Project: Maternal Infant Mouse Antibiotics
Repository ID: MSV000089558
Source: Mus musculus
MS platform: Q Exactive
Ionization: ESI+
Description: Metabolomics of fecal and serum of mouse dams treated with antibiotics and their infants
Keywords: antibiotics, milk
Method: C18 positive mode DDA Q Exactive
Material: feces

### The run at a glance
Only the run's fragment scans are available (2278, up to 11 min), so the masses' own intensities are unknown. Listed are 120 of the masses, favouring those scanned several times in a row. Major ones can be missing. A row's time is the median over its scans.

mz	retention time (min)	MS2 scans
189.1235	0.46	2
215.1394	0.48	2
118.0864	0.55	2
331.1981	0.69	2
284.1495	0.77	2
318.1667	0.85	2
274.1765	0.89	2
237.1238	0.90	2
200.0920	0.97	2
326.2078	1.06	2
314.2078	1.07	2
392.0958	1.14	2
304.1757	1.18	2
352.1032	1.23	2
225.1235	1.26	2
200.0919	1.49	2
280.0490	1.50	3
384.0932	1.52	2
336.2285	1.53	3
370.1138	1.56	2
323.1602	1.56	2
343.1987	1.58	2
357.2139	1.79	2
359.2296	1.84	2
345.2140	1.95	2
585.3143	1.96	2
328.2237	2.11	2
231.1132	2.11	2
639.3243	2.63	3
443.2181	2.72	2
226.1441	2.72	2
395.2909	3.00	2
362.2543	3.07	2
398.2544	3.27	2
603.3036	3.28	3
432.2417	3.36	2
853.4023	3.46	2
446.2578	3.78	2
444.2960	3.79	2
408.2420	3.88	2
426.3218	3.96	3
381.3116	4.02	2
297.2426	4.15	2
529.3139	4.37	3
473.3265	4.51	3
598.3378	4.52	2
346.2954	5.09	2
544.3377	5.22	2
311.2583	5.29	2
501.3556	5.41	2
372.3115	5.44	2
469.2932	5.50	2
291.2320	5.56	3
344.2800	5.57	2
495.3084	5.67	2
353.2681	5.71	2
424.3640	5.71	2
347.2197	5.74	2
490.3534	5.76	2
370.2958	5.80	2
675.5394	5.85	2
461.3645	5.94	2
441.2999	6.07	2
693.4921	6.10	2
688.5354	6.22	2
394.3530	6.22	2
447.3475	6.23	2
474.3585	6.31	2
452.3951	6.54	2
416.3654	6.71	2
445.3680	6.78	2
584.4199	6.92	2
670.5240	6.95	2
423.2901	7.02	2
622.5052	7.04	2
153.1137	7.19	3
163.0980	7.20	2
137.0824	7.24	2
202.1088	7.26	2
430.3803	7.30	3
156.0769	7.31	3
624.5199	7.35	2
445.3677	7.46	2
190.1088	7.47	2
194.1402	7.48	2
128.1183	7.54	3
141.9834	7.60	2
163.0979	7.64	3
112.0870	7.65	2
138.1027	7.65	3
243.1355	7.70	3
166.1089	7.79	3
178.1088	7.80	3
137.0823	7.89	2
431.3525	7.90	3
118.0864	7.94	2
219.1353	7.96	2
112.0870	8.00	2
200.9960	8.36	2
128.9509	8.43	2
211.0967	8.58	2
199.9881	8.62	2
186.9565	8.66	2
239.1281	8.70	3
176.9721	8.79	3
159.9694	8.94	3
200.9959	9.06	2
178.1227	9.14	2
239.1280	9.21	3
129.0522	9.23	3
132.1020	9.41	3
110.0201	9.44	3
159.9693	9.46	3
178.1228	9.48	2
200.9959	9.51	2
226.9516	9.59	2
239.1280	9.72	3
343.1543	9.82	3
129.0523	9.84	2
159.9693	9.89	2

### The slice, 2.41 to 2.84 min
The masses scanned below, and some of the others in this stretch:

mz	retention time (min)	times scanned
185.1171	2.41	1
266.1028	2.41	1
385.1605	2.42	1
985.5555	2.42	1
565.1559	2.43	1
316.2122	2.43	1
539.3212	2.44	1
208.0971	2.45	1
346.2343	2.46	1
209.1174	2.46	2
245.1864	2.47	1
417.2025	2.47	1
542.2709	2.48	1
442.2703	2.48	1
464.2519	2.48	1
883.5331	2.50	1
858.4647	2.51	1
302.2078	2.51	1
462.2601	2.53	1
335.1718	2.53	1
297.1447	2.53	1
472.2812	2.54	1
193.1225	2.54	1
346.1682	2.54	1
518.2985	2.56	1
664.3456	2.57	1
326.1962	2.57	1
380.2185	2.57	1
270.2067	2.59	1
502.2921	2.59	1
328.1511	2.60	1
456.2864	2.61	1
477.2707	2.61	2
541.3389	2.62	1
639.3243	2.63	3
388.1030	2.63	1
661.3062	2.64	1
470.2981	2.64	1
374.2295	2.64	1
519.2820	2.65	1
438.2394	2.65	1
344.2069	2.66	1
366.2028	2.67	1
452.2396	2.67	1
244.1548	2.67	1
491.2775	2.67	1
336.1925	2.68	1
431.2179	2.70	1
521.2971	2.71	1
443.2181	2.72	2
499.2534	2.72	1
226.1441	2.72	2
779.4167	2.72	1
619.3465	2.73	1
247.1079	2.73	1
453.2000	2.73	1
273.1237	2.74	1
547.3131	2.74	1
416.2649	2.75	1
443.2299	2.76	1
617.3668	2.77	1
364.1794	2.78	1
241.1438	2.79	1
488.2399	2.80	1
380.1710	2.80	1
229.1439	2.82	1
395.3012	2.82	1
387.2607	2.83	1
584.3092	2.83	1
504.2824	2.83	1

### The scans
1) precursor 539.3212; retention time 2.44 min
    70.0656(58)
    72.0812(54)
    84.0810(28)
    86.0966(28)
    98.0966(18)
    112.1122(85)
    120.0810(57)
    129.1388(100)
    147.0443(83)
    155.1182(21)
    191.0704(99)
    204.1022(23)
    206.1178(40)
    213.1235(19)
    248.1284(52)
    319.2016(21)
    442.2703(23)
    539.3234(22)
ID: Likely formula C30H42N4O5 ([M+H]+, ion C30H43N4O5+).
Candidates for C30H42N4O5 [M+H]+, with the chance of each: COc1ccc(C=CC(=O)N2CCCCNCCCNC(c3ccc(O)cc3)CC(=O)NCCC2)cc1OC (in silico) 11%; not listed 89%
Peak assignments: m/z 539.3234 C30H43N4O5+ (precursor); m/z 442.2703 C25H36N3O4+; m/z 319.2016 C18H27N2O3+; m/z 248.1284 C14H18NO3+; m/z 213.1235 C10H17N2O3+; m/z 206.1178 C12H16NO2+; m/z 204.1022 C12H14NO2+; m/z 191.0704 C11H11O3+; m/z 155.1182 C8H15N2O+; m/z 147.0443 C9H7O2+; m/z 129.1388 C7H17N2+; m/z 120.0810 C8H10N+; m/z 112.1122 C7H14N+; m/z 98.0966 C6H12N+; m/z 86.0966 C5H12N+; m/z 84.0810 C5H10N+; m/z 72.0812 C4H10N+; m/z 70.0656 C4H8N+

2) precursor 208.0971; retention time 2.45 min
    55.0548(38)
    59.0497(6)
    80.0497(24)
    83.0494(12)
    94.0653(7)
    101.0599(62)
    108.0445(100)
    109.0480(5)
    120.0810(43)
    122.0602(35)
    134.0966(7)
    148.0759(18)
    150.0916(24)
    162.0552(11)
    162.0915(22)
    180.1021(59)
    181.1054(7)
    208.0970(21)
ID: Ion formula C11H14NO3+; adduct and structure open.
Candidates, with the chance of each: 5-[2-formyl-5-(hydroxymethyl)pyrrol-1-yl]pentanoic acid, O=Cc1ccc(CO)n1CCCCC(=O)O as [M+H-H2O]+ (in silico) 6%; CC(C)C1C(=O)OCc2ccc(C=O)n21 as [M+H]+ 6%; CC(CC(=O)O)Cn1c(C=O)ccc1CO as [M+H-H2O]+ (in silico) 3%; not listed 85%
Peak assignments: m/z 208.0970 C11H14NO3+ (precursor); m/z 180.1021 C10H14NO2+; m/z 162.0915 C10H12NO+; m/z 162.0552 C9H8NO2+; m/z 150.0916 C9H12NO+; m/z 148.0759 C9H10NO+; m/z 134.0966 C9H12N+; m/z 122.0602 C7H8NO+; m/z 120.0810 C8H10N+; m/z 108.0445 C6H6NO+; m/z 101.0599 C5H9O2+; m/z 94.0653 C6H8N+; m/z 83.0494 C5H7O+; m/z 80.0497 C5H6N+; m/z 59.0497 C3H7O+; m/z 55.0548 C4H7+

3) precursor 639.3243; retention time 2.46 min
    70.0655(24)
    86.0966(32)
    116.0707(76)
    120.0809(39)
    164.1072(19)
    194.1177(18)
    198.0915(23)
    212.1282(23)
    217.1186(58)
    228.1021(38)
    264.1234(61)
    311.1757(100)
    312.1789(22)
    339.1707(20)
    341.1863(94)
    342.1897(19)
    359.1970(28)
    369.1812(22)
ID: Likely formula C30H46N4O11 ([M+H]+, ion C30H47N4O11+).
Candidates for C30H46N4O11 [M+H]+, with the chance of each: CC(C)CC(NC(=O)C(Cc1ccccc1)NCC(=O)C(O)C(O)C(O)CO)C(=O)NC(C(=O)N1CCCC1C(=O)O)C(C)O (in silico) 11%; not listed 89%
Peak assignments: m/z 369.1812 C21H25N2O4+; m/z 359.1970 C20H27N2O4+; m/z 341.1863 C20H25N2O3+; m/z 339.1707 C20H23N2O3+; m/z 311.1757 C19H23N2O2+; m/z 264.1234 C14H18NO4+; m/z 228.1021 C14H14NO2+; m/z 217.1186 C9H17N2O4+; m/z 212.1282 C11H18NO3+; m/z 198.0915 C13H12NO+; m/z 194.1177 C11H16NO2+; m/z 164.1072 C10H14NO+; m/z 120.0809 C8H10N+; m/z 116.0707 C5H10NO2+; m/z 86.0966 C5H12N+; m/z 70.0655 C4H8N+

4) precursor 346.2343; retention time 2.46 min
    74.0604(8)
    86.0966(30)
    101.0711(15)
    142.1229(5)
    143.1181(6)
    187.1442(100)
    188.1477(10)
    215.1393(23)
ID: Likely formula C16H31N3O5 ([M+H]+, ion C16H32N3O5+). Class: Polypeptides.
Candidates for C16H31N3O5 [M+H]+, with the chance of each: Thr-Ile-Ile, CCC(C)C(NC(=O)C(NC(=O)C(N)C(C)O)C(C)CC)C(=O)O 13%; Thr-Ile-Leu, CCC(C)C(NC(=O)C(N)C(C)O)C(=O)NC(CC(C)C)C(=O)O 7%; Thr-Leu-Ile, CCC(C)C(NC(=O)C(CC(C)C)NC(=O)C(N)C(C)O)C(=O)O 5%; not listed 75%
Peak assignments: m/z 215.1393 C10H19N2O3+; m/z 187.1442 C9H19N2O2+; m/z 143.1181 C7H15N2O+; m/z 142.1229 C8H16NO+; m/z 101.0711 C4H9N2O+; m/z 86.0966 C5H12N+; m/z 74.0604 C3H8NO+

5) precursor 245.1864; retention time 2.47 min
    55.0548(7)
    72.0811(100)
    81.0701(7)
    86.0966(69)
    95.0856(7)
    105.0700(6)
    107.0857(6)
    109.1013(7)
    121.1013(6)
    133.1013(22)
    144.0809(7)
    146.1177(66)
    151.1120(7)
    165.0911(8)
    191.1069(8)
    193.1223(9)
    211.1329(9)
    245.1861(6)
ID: Likely formula C12H24N2O3 ([M+H]+, ion C12H25N2O3+). Class: Carboxylic acids and derivatives.
Candidates for C12H24N2O3 [M+H]+, with the chance of each: COC(=O)C(CC(C)C)NC(=O)C(N)C(C)C 17%; not listed 83%
Peak assignments: m/z 245.1861 C12H25N2O3+ (precursor); m/z 151.1120 C10H15O+; m/z 146.1177 C7H16NO2+; m/z 133.1013 C10H13+; m/z 109.1013 C8H13+; m/z 107.0857 C8H11+; m/z 105.0700 C8H9+; m/z 95.0856 C7H11+; m/z 86.0966 C5H12N+; m/z 81.0701 C6H9+; m/z 72.0811 C4H10N+; m/z 55.0548 C4H7+

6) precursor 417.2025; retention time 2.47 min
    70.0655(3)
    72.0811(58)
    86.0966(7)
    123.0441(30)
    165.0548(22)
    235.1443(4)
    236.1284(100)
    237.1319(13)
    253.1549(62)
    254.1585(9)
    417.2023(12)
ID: Likely formula C22H28N2O6 ([M+H]+, ion C22H29N2O6+). Class: Phenols.
Candidates for C22H28N2O6 [M+H]+, with the chance of each: O=C(CCc1ccc(O)c(O)c1)NCCCCNC(=O)CCc1ccc(O)c(O)c1 (in silico) 20%; O=C(CCc1ccc(O)cc1O)NCCCCNC(=O)CCc1ccc(O)cc1O 4%; not listed 76%
Peak assignments: m/z 417.2023 C22H29N2O6+ (precursor); m/z 253.1549 C13H21N2O3+; m/z 236.1284 C13H18NO3+; m/z 235.1443 C13H19N2O2+; m/z 165.0548 C9H9O3+; m/z 123.0441 C7H7O2+; m/z 86.0966 C5H12N+; m/z 72.0811 C4H10N+

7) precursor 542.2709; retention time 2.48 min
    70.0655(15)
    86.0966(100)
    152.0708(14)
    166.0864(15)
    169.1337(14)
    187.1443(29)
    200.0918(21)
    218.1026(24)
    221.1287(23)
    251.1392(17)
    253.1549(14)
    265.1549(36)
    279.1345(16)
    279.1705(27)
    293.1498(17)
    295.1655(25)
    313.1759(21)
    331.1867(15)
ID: Likely formula C25H39N3O10 ([M+H]+, ion C25H40N3O10+). Class: Carboxylic acids and derivatives.
Candidates for C25H39N3O10 [M+H]+, with the chance of each: CC(C)CC(NC(=O)C(NCC(=O)C(O)C(O)C(O)CO)C(C)O)C(=O)NC(Cc1ccccc1)C(=O)O (in silico) 16%; CCC(C)C(NC(=O)C(NCC(=O)C(O)C(O)C(O)CO)C(C)O)C(=O)NC(Cc1ccccc1)C(=O)O (in silico) 3%; not listed 81%
Peak assignments: m/z 331.1867 C15H27N2O6+; m/z 313.1759 C15H25N2O5+; m/z 295.1655 C15H23N2O4+; m/z 293.1498 C15H21N2O4+; m/z 279.1705 C15H23N2O3+; m/z 279.1345 C14H19N2O4+; m/z 265.1549 C14H21N2O3+; m/z 253.1549 C13H21N2O3+; m/z 251.1392 C13H19N2O3+; m/z 221.1287 C12H17N2O2+; m/z 218.1026 C9H16NO5+; m/z 200.0918 C9H14NO4+; m/z 187.1443 C9H19N2O2+; m/z 169.1337 C9H17N2O+; m/z 166.0864 C9H12NO2+; m/z 152.0708 C8H10NO2+; m/z 86.0966 C5H12N+; m/z 70.0655 C4H8N+

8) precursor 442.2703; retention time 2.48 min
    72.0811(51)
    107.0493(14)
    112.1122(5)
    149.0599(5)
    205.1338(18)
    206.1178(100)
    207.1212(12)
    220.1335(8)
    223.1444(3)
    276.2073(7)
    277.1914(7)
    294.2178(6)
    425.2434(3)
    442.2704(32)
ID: Ion formula C25H36N3O4+; adduct and structure open. Class: Phenols.
Peak assignments: m/z 442.2704 C25H36N3O4+ (precursor); m/z 294.2178 C16H28N3O2+; m/z 277.1914 C16H25N2O2+; m/z 276.2073 C16H26N3O+; m/z 220.1335 C13H18NO2+; m/z 206.1178 C12H16NO2+; m/z 205.1338 C12H17N2O+; m/z 149.0599 C9H9O2+; m/z 112.1122 C7H14N+; m/z 107.0493 C7H7O+; m/z 72.0811 C4H10N+

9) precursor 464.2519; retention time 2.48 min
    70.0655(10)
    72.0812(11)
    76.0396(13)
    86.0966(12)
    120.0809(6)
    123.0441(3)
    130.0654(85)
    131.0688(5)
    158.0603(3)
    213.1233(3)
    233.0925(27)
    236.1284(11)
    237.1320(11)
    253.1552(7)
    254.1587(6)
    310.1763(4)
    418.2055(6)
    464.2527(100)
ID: Likely formula C25H35N3O4 ([M+Na]+, ion C25H35N3NaO4+). Class: Phenols. Another ion of the same compound would help confirm this.
Peak assignments: m/z 464.2527 C25H35N3NaO4+ (precursor); m/z 310.1763 C15H24N3O4+; m/z 253.1552 C13H21N2O3+; m/z 236.1284 C13H18NO3+; m/z 233.0925 C12H13N2O3+; m/z 130.0654 C9H8N+; m/z 120.0809 C8H10N+; m/z 86.0966 C5H12N+; m/z 76.0396 C2H6NO2+; m/z 72.0812 C4H10N+; m/z 70.0655 C4H8N+

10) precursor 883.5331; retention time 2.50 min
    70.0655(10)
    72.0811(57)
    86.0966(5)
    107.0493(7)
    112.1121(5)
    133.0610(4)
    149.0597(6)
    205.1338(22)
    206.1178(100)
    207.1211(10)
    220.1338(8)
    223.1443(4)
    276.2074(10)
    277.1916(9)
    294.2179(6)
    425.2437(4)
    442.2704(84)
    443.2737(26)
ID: Elutes with scan 9, and together they fit one molecule, C25H35N3O4, as [M+Na]+ there and [2M+H]+ here. So this ion is probably C50H71N6O8+.
Peak assignments: m/z 442.2704 C25H36N3O4+; m/z 294.2179 C16H28N3O2+; m/z 277.1916 C16H25N2O2+; m/z 276.2074 C16H26N3O+; m/z 223.1443 C12H19N2O2+; m/z 220.1338 C13H18NO2+; m/z 206.1178 C12H16NO2+; m/z 205.1338 C12H17N2O+; m/z 149.0597 C9H9O2+; m/z 133.0610 C4H9N2O3+; m/z 112.1121 C7H14N+; m/z 107.0493 C7H7O+; m/z 86.0966 C5H12N+; m/z 72.0811 C4H10N+; m/z 70.0655 C4H8N+

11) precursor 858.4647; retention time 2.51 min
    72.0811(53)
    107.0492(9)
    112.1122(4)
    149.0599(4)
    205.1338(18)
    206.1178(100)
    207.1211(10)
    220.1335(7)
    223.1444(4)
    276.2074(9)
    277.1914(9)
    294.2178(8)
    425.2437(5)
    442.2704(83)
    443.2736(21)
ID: Fragments with one fitting formula: 107.0492 C7H7O+, 72.0811 C4H10N+.

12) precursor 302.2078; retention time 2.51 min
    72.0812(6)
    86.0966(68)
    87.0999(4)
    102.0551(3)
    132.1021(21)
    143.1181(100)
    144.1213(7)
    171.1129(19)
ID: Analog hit: ValylIsoleucine | CCC(C)C(NC(=O)C(N)C(C)C)C(=O)O | [M+H]+ | delta +71.0371 | +C3H5NO. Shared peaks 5, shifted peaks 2. Likely C14H27N3O4, observed as [M+H]+. The scaffold is a hypothesis.
Peak assignments: m/z 143.1181 C7H15N2O+; m/z 132.1021 C6H14NO2+; m/z 86.0966 C5H12N+; m/z 72.0812 C4H10N+

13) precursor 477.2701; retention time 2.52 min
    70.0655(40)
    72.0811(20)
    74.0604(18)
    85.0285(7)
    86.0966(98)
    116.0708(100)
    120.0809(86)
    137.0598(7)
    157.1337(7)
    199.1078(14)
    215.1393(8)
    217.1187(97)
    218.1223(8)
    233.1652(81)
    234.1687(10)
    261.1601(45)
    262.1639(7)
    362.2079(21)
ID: Likely formula C24H36N4O6 ([M+H]+, ion C24H37N4O6+). Class: Carboxylic acids and derivatives.
Peak assignments: m/z 362.2079 C19H28N3O4+; m/z 261.1601 C15H21N2O2+; m/z 233.1652 C14H21N2O+; m/z 217.1187 C9H17N2O4+; m/z 215.1393 C10H19N2O3+; m/z 199.1078 C9H15N2O3+; m/z 157.1337 C8H17N2O+; m/z 137.0598 C8H9O2+; m/z 120.0809 C8H10N+; m/z 116.0708 C5H10NO2+; m/z 86.0966 C5H12N+; m/z 85.0285 C4H5O2+; m/z 74.0604 C3H8NO+; m/z 72.0811 C4H10N+; m/z 70.0655 C4H8N+

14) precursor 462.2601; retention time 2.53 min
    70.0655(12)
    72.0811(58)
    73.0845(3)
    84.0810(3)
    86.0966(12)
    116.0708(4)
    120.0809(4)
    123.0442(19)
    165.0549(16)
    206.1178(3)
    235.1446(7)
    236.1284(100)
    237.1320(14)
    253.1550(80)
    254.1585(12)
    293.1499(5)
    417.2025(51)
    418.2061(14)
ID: Best ion formula, uncertain: C24H36N3O6+.
Peak assignments: m/z 417.2025 C22H29N2O6+; m/z 293.1499 C15H21N2O4+; m/z 253.1550 C13H21N2O3+; m/z 236.1284 C13H18NO3+; m/z 235.1446 C13H19N2O2+; m/z 165.0549 C9H9O3+; m/z 123.0442 C7H7O2+; m/z 116.0708 C5H10NO2+; m/z 86.0966 C5H12N+; m/z 72.0811 C4H10N+; m/z 70.0655 C4H8N+

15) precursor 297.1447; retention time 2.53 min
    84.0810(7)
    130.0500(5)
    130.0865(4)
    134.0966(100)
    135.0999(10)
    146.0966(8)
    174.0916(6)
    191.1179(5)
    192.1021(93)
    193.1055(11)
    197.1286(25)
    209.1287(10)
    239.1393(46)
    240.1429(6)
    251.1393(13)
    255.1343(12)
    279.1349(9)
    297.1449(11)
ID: Likely formula C14H20N2O5 ([M+H]+, ion C14H21N2O5+). Class: Carboxylic acids and derivatives.
Candidates for C14H20N2O5 [M+H]+, with the chance of each: CC(=O)NC(CCCCn1cccc1C(=O)CO)C(=O)O (in silico) 11%; CC(=O)NC(CCCCn1c(C=O)ccc1CO)C(=O)O (in silico) 3%; not listed 86%
Peak assignments: m/z 297.1449 C14H21N2O5+ (precursor); m/z 279.1349 C14H19N2O4+; m/z 255.1343 C12H19N2O4+; m/z 251.1393 C13H19N2O3+; m/z 239.1393 C12H19N2O3+; m/z 209.1287 C11H17N2O2+; m/z 197.1286 C10H17N2O2+; m/z 192.1021 C11H14NO2+; m/z 191.1179 C11H15N2O+; m/z 174.0916 C11H12NO+; m/z 146.0966 C10H12N+; m/z 134.0966 C9H12N+; m/z 130.0865 C6H12NO2+; m/z 130.0500 C5H8NO3+; m/z 84.0810 C5H10N+

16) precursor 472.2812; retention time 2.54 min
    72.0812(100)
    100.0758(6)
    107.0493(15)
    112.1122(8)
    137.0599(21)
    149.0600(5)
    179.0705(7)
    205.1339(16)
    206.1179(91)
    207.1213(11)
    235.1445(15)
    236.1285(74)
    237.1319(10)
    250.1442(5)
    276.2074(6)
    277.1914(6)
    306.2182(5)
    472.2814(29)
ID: Likely formula C26H37N3O5 ([M+H]+, ion C26H38N3O5+). Class: Phenols.
Candidates for C26H37N3O5 [M+H]+, with the chance of each: COc1cc(CCC(=O)NCCCN(CCCCN)C(=O)CCc2ccc(O)cc2)ccc1O (in silico) 12%; COc1cc(CCC(=O)N(CCCCN)CCCNC(=O)CCc2ccc(O)cc2)ccc1O (in silico) 5%; not listed 83%
Peak assignments: m/z 472.2814 C26H38N3O5+ (precursor); m/z 306.2182 C17H28N3O2+; m/z 277.1914 C16H25N2O2+; m/z 276.2074 C16H26N3O+; m/z 250.1442 C14H20NO3+; m/z 236.1285 C13H18NO3+; m/z 235.1445 C13H19N2O2+; m/z 206.1179 C12H16NO2+; m/z 205.1339 C12H17N2O+; m/z 179.0705 C10H11O3+; m/z 149.0600 C9H9O2+; m/z 137.0599 C8H9O2+; m/z 112.1122 C7H14N+; m/z 107.0493 C7H7O+; m/z 100.0758 C5H10NO+; m/z 72.0812 C4H10N+

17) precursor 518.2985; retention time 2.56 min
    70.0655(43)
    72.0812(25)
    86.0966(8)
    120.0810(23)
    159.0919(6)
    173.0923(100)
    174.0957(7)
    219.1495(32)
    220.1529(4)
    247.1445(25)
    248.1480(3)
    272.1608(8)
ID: Ion formula C26H40N5O6+; adduct and structure open. Class: Polypeptides.
Peak assignments: m/z 272.1608 C12H22N3O4+; m/z 247.1445 C14H19N2O2+; m/z 219.1495 C13H19N2O+; m/z 173.0923 C7H13N2O3+; m/z 159.0919 C10H11N2+; m/z 120.0810 C8H10N+; m/z 86.0966 C5H12N+; m/z 72.0812 C4H10N+; m/z 70.0655 C4H8N+

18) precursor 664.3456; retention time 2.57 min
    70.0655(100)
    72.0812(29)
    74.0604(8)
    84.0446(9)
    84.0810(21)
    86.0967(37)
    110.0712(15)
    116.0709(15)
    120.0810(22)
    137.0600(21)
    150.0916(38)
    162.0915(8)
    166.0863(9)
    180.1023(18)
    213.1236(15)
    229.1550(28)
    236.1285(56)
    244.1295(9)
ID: Fragments with one fitting formula: 150.0916 C9H12NO+, 137.0600 C8H9O2+, 120.0810 C8H10N+, 116.0709 C5H10NO2+, 110.0712 C5H8N3+, 86.0967 C5H12N+, 84.0810 C5H10N+, 84.0446 C4H6NO+, 74.0604 C3H8NO+, 72.0812 C4H10N+, 70.0655 C4H8N+.

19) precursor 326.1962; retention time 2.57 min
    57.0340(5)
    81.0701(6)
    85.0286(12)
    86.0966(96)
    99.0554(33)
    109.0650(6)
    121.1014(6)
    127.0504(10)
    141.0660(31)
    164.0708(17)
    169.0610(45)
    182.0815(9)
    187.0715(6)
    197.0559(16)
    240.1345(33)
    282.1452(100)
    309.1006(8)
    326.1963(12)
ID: Fragments with one fitting formula: 109.0650 C7H9O+, 99.0554 C4H7N2O+, 86.0966 C5H12N+, 85.0286 C4H5O2+, 81.0701 C6H9+.

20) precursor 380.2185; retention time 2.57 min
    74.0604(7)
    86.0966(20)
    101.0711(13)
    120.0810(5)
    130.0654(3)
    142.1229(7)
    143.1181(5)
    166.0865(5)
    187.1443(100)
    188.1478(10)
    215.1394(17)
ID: Likely formula C19H29N3O5 ([M+H]+, ion C19H30N3O5+). Class: Polypeptides.
Candidates for C19H29N3O5 [M+H]+, with the chance of each: Thr-Ile-Phe, CCC(C)C(NC(=O)C(N)C(C)O)C(=O)NC(Cc1ccccc1)C(=O)O 44%; Thr-Leu-Phe, CC(C)CC(NC(=O)C(N)C(C)O)C(=O)NC(Cc1ccccc1)C(=O)O 7%; not listed 49%
Peak assignments: m/z 215.1394 C10H19N2O3+; m/z 187.1443 C9H19N2O2+; m/z 166.0865 C9H12NO2+; m/z 143.1181 C7H15N2O+; m/z 142.1229 C8H16NO+; m/z 120.0810 C8H10N+; m/z 101.0711 C4H9N2O+; m/z 86.0966 C5H12N+; m/z 74.0604 C3H8NO+

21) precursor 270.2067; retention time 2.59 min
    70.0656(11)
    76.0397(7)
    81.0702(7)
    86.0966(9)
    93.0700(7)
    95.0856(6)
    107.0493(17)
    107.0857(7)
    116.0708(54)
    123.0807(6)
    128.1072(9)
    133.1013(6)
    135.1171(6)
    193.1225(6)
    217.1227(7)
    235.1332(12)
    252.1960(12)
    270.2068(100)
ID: Ion formula C15H28NO3+; adduct and structure open.
Peak assignments: m/z 270.2068 C15H28NO3+ (precursor); m/z 252.1960 C15H26NO2+; m/z 193.1225 C12H17O2+; m/z 135.1171 C10H15+; m/z 133.1013 C10H13+; m/z 128.1072 C7H14NO+; m/z 123.0807 C8H11O+; m/z 116.0708 C5H10NO2+; m/z 107.0857 C8H11+; m/z 107.0493 C7H7O+; m/z 95.0856 C7H11+; m/z 93.0700 C7H9+; m/z 86.0966 C5H12N+; m/z 81.0702 C6H9+; m/z 76.0397 C2H6NO2+; m/z 70.0656 C4H8N+

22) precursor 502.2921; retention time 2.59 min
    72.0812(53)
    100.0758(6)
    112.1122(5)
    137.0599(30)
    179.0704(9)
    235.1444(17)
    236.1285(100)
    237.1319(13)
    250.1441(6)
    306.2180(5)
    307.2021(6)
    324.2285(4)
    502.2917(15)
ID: Likely formula C27H39N3O6 ([M+H]+, ion C27H40N3O6+). Class: Phenols.
Candidates for C27H39N3O6 [M+H]+, with the chance of each: COc1cc(CCC(=O)NCCCCNCCCNC(=O)CCc2ccc(O)c(OC)c2)ccc1O (in silico) 16%; COc1ccc(CCC(=O)NCCCCNCCCNC(=O)CCc2ccc(OC)c(O)c2)cc1O (in silico) 3%; not listed 81%
Peak assignments: m/z 502.2917 C27H40N3O6+ (precursor); m/z 324.2285 C17H30N3O3+; m/z 307.2021 C17H27N2O3+; m/z 306.2180 C17H28N3O2+; m/z 250.1441 C14H20NO3+; m/z 236.1285 C13H18NO3+; m/z 235.1444 C13H19N2O2+; m/z 179.0704 C10H11O3+; m/z 137.0599 C8H9O2+; m/z 112.1122 C7H14N+; m/z 100.0758 C5H10NO+; m/z 72.0812 C4H10N+

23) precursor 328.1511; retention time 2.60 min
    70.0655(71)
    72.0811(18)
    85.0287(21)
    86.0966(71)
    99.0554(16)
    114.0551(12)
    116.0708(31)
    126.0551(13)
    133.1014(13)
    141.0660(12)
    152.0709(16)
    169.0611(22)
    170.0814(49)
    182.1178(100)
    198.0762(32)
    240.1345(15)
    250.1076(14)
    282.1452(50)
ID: Best ion formula, uncertain: C14H22N3O6+. A better scan would help confirm this.
Peak assignments: m/z 282.1452 C13H20N3O4+; m/z 250.1076 C13H16NO4+; m/z 240.1345 C11H18N3O3+; m/z 198.0762 C9H12NO4+; m/z 182.1178 C10H16NO2+; m/z 170.0814 C8H12NO3+; m/z 169.0611 C7H9N2O3+; m/z 152.0709 C8H10NO2+; m/z 141.0660 C6H9N2O2+; m/z 133.1014 C10H13+; m/z 126.0551 C6H8NO2+; m/z 116.0708 C5H10NO2+; m/z 114.0551 C5H8NO2+; m/z 99.0554 C4H7N2O+; m/z 86.0966 C5H12N+; m/z 85.0287 C4H5O2+; m/z 72.0811 C4H10N+; m/z 70.0655 C4H8N+

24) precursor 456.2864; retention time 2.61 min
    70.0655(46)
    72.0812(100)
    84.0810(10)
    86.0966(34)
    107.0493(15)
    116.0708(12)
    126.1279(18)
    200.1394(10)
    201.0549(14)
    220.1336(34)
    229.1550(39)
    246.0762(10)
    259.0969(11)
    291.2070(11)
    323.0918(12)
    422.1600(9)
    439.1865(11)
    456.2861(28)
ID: Ion formula C26H38N3O4+; adduct and structure open. Class: Phenols.
Peak assignments: m/z 456.2861 C26H38N3O4+ (precursor); m/z 291.2070 C17H27N2O2+; m/z 259.0969 C15H15O4+; m/z 246.0762 C13H12NO4+; m/z 229.1550 C11H21N2O3+; m/z 220.1336 C13H18NO2+; m/z 201.0549 C12H9O3+; m/z 200.1394 C9H18N3O2+; m/z 126.1279 C8H16N+; m/z 116.0708 C5H10NO2+; m/z 107.0493 C7H7O+; m/z 86.0966 C5H12N+; m/z 84.0810 C5H10N+; m/z 72.0812 C4H10N+; m/z 70.0655 C4H8N+

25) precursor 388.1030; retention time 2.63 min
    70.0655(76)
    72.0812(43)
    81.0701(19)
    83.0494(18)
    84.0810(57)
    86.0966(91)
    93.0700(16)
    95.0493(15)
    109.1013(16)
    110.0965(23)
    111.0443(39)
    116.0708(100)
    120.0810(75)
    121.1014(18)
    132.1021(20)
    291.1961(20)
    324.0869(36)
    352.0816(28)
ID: Formula only (level 4): ion C19H18NO8+; adduct uncertain.
Peak assignments: m/z 352.0816 C19H14NO6+; m/z 324.0869 C18H14NO5+; m/z 111.0443 C6H7O2+; m/z 95.0493 C6H7O+; m/z 93.0700 C7H9+; m/z 83.0494 C5H7O+; m/z 81.0701 C6H9+

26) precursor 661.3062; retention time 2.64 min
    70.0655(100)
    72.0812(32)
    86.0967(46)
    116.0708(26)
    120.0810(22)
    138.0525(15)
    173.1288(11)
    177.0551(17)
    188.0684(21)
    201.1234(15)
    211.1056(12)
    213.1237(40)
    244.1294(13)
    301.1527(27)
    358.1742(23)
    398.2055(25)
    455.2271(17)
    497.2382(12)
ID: Appears at about the same time as scan 3, and together they fit one molecule, C30H46N4O11, as [M+H]+ there and [M+Na]+ here. So this ion is probably C30H46N4NaO11+.
Candidates for C30H46N4O11 [M+Na]+, with the chance of each: CC(C)CC(NC(=O)C(NCC(=O)C(O)C(O)C(O)CO)C(C)O)C(=O)NC(Cc1ccccc1)C(=O)N1CCCC1C(=O)O (in silico) 9%; CC(C)CC(NC(=O)C1CCCN1C(=O)C(NCC(=O)C(O)C(O)C(O)CO)C(C)O)C(=O)NC(Cc1ccccc1)C(=O)O (in silico) 7%; not listed 84%
Peak assignments: m/z 398.2055 C20H29N3NaO4+; m/z 358.1742 C17H25N3NaO4+; m/z 301.1527 C15H22N2NaO3+; m/z 244.1294 C10H18N3O4+; m/z 213.1237 C10H17N2O3+; m/z 211.1056 C8H16N2NaO3+; m/z 201.1234 C9H17N2O3+; m/z 188.0684 C9H11NNaO2+; m/z 177.0551 C10H9O3+; m/z 173.1288 C8H17N2O2+; m/z 138.0525 C5H9NNaO2+; m/z 120.0810 C8H10N+; m/z 116.0708 C5H10NO2+; m/z 86.0967 C5H12N+; m/z 72.0812 C4H10N+; m/z 70.0655 C4H8N+

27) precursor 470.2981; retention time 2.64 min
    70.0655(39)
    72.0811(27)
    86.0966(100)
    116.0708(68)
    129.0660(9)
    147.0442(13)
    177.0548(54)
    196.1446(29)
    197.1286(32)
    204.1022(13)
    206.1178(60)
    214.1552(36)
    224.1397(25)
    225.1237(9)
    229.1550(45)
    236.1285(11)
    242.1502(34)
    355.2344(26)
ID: Likely formula C22H39N5O6 ([M+H]+, ion C22H40N5O6+).
Candidates for C22H39N5O6 [M+H]+, with the chance of each: Gln-Leu-Leu-Pro, CC(C)CC(NC(=O)C(N)CCC(N)=O)C(=O)NC(CC(C)C)C(=O)N1CCCC1C(=O)O 11%; not listed 89%
Peak assignments: m/z 355.2344 C17H31N4O4+; m/z 242.1502 C11H20N3O3+; m/z 236.1285 C13H18NO3+; m/z 229.1550 C11H21N2O3+; m/z 225.1237 C11H17N2O3+; m/z 224.1397 C11H18N3O2+; m/z 214.1552 C10H20N3O2+; m/z 206.1178 C12H16NO2+; m/z 204.1022 C12H14NO2+; m/z 197.1286 C10H17N2O2+; m/z 196.1446 C10H18N3O+; m/z 177.0548 C10H9O3+; m/z 147.0442 C9H7O2+; m/z 129.0660 C5H9N2O2+; m/z 116.0708 C5H10NO2+; m/z 86.0966 C5H12N+; m/z 72.0811 C4H10N+; m/z 70.0655 C4H8N+

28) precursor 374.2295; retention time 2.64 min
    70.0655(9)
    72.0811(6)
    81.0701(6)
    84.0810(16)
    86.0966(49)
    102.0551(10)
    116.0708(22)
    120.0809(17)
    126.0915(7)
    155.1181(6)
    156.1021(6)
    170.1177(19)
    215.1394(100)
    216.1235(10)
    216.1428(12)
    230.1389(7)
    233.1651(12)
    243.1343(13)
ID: Likely formula C17H31N3O6 ([M+H]+, ion C17H32N3O6+).
Peak assignments: m/z 243.1343 C11H19N2O4+; m/z 233.1651 C14H21N2O+; m/z 230.1389 C11H20NO4+; m/z 216.1235 C10H18NO4+; m/z 215.1394 C10H19N2O3+; m/z 170.1177 C9H16NO2+; m/z 156.1021 C8H14NO2+; m/z 155.1181 C8H15N2O+; m/z 126.0915 C7H12NO+; m/z 120.0809 C8H10N+; m/z 116.0708 C5H10NO2+; m/z 102.0551 C4H8NO2+; m/z 86.0966 C5H12N+; m/z 84.0810 C5H10N+; m/z 81.0701 C6H9+; m/z 72.0811 C4H10N+; m/z 70.0655 C4H8N+

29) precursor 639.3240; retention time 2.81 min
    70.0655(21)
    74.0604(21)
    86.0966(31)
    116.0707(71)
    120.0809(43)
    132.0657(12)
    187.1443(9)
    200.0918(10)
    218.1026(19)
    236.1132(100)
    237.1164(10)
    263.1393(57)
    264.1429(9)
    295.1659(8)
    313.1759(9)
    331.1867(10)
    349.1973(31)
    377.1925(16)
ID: Likely formula C30H46N4O11 ([M+H]+, ion C30H47N4O11+). Class: Carboxylic acids and derivatives.
Candidates for C30H46N4O11 [M+H]+, with the chance of each: CC(C)CC(NC(=O)C(NCC(=O)C(O)C(O)C(O)CO)C(C)O)C(=O)NC(Cc1ccccc1)C(=O)N1CCCC1C(=O)O (in silico) 7%; CCC(C)C(NC(=O)C(NCC(=O)C(O)C(O)C(O)CO)C(C)O)C(=O)NC(Cc1ccccc1)C(=O)N1CCCC1C(=O)O (in silico) 7%; not listed 86%
Peak assignments: m/z 377.1925 C16H29N2O8+; m/z 349.1973 C15H29N2O7+; m/z 331.1867 C15H27N2O6+; m/z 313.1759 C15H25N2O5+; m/z 295.1659 C15H23N2O4+; m/z 263.1393 C14H19N2O3+; m/z 236.1132 C9H18NO6+; m/z 218.1026 C9H16NO5+; m/z 200.0918 C9H14NO4+; m/z 187.1443 C9H19N2O2+; m/z 132.0657 C5H10NO3+; m/z 120.0809 C8H10N+; m/z 116.0707 C5H10NO2+; m/z 86.0966 C5H12N+; m/z 74.0604 C3H8NO+; m/z 70.0655 C4H8N+

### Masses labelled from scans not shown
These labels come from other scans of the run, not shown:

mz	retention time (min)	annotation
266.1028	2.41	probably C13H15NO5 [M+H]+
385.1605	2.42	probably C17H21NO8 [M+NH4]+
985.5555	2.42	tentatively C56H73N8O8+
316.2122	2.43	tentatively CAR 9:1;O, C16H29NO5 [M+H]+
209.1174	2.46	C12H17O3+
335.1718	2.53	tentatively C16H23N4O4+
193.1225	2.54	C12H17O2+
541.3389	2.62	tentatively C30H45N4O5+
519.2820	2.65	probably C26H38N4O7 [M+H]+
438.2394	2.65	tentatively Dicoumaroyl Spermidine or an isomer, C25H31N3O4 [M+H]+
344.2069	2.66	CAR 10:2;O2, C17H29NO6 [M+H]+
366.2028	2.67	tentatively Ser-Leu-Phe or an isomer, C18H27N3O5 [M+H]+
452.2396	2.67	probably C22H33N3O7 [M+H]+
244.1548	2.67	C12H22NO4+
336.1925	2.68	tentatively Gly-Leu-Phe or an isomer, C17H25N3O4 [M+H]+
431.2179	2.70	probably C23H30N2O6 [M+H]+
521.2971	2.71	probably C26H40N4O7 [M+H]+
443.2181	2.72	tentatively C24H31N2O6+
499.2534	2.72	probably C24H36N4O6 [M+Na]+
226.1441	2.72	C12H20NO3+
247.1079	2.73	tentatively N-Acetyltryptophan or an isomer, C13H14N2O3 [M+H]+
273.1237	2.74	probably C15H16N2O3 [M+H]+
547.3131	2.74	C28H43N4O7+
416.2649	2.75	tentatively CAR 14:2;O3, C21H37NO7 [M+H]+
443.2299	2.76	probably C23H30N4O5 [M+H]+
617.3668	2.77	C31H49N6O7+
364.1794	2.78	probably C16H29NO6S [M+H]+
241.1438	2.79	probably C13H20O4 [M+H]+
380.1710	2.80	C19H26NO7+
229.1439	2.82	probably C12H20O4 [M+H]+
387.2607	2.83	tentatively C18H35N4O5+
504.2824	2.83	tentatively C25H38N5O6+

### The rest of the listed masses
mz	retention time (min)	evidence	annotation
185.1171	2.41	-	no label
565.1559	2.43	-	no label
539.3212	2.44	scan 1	probably C30H42N4O5 [M+H]+
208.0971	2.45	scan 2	C11H14NO3+
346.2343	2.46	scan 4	probably C16H31N3O5 [M+H]+
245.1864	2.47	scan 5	probably C12H24N2O3 [M+H]+
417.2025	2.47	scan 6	probably C22H28N2O6 [M+H]+
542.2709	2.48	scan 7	probably C25H39N3O10 [M+H]+
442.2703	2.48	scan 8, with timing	probably [M+H]+ of the molecule that gives 464.2519 (C25H35N3O4)
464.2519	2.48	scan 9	probably C25H35N3O4 [M+Na]+
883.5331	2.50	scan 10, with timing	probably [2M+H]+ of the molecule that gives 464.2519 (C25H35N3O4)
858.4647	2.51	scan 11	no label
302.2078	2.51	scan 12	probably C14H27N3O4 [M+H]+
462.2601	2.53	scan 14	tentatively C24H36N3O6+
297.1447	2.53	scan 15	probably C14H20N2O5 [M+H]+
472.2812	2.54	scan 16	probably C26H37N3O5 [M+H]+
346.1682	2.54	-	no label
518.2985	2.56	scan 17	C26H40N5O6+
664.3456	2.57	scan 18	no label
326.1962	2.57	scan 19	no label
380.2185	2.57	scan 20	probably C19H29N3O5 [M+H]+
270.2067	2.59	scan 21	C15H28NO3+
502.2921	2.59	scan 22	probably C27H39N3O6 [M+H]+
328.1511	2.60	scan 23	tentatively C14H22N3O6+
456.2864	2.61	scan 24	C26H38N3O4+
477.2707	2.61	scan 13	probably C24H36N4O6 [M+H]+
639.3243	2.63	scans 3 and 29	probably C30H46N4O11 [M+H]+
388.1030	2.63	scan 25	C19H18NO8+
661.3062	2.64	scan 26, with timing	probably [M+Na]+ of the molecule that gives 639.3243 (C30H46N4O11)
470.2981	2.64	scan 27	probably C22H39N5O6 [M+H]+
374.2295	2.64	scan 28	probably C17H31N3O6 [M+H]+
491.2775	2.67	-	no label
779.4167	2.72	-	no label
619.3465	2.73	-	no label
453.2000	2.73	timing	probably [M+Na]+ of the molecule that gives 431.2179 (C23H30N2O6)
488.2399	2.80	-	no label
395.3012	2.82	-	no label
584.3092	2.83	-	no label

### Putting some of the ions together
- At 2.48 min, 3 masses probably come from one molecule, C25H35N3O4: 464.2519 [M+Na]+, 442.2703 [M+H]+ and 883.5331 [2M+H]+.
- At 2.63 min, 2 masses probably come from one molecule, C30H46N4O11: 639.3243 [M+H]+ and 661.3062 [M+Na]+.
- At 2.70 min, 2 masses probably come from one molecule, C23H30N2O6: 431.2179 [M+H]+ and 453.2000 [M+Na]+.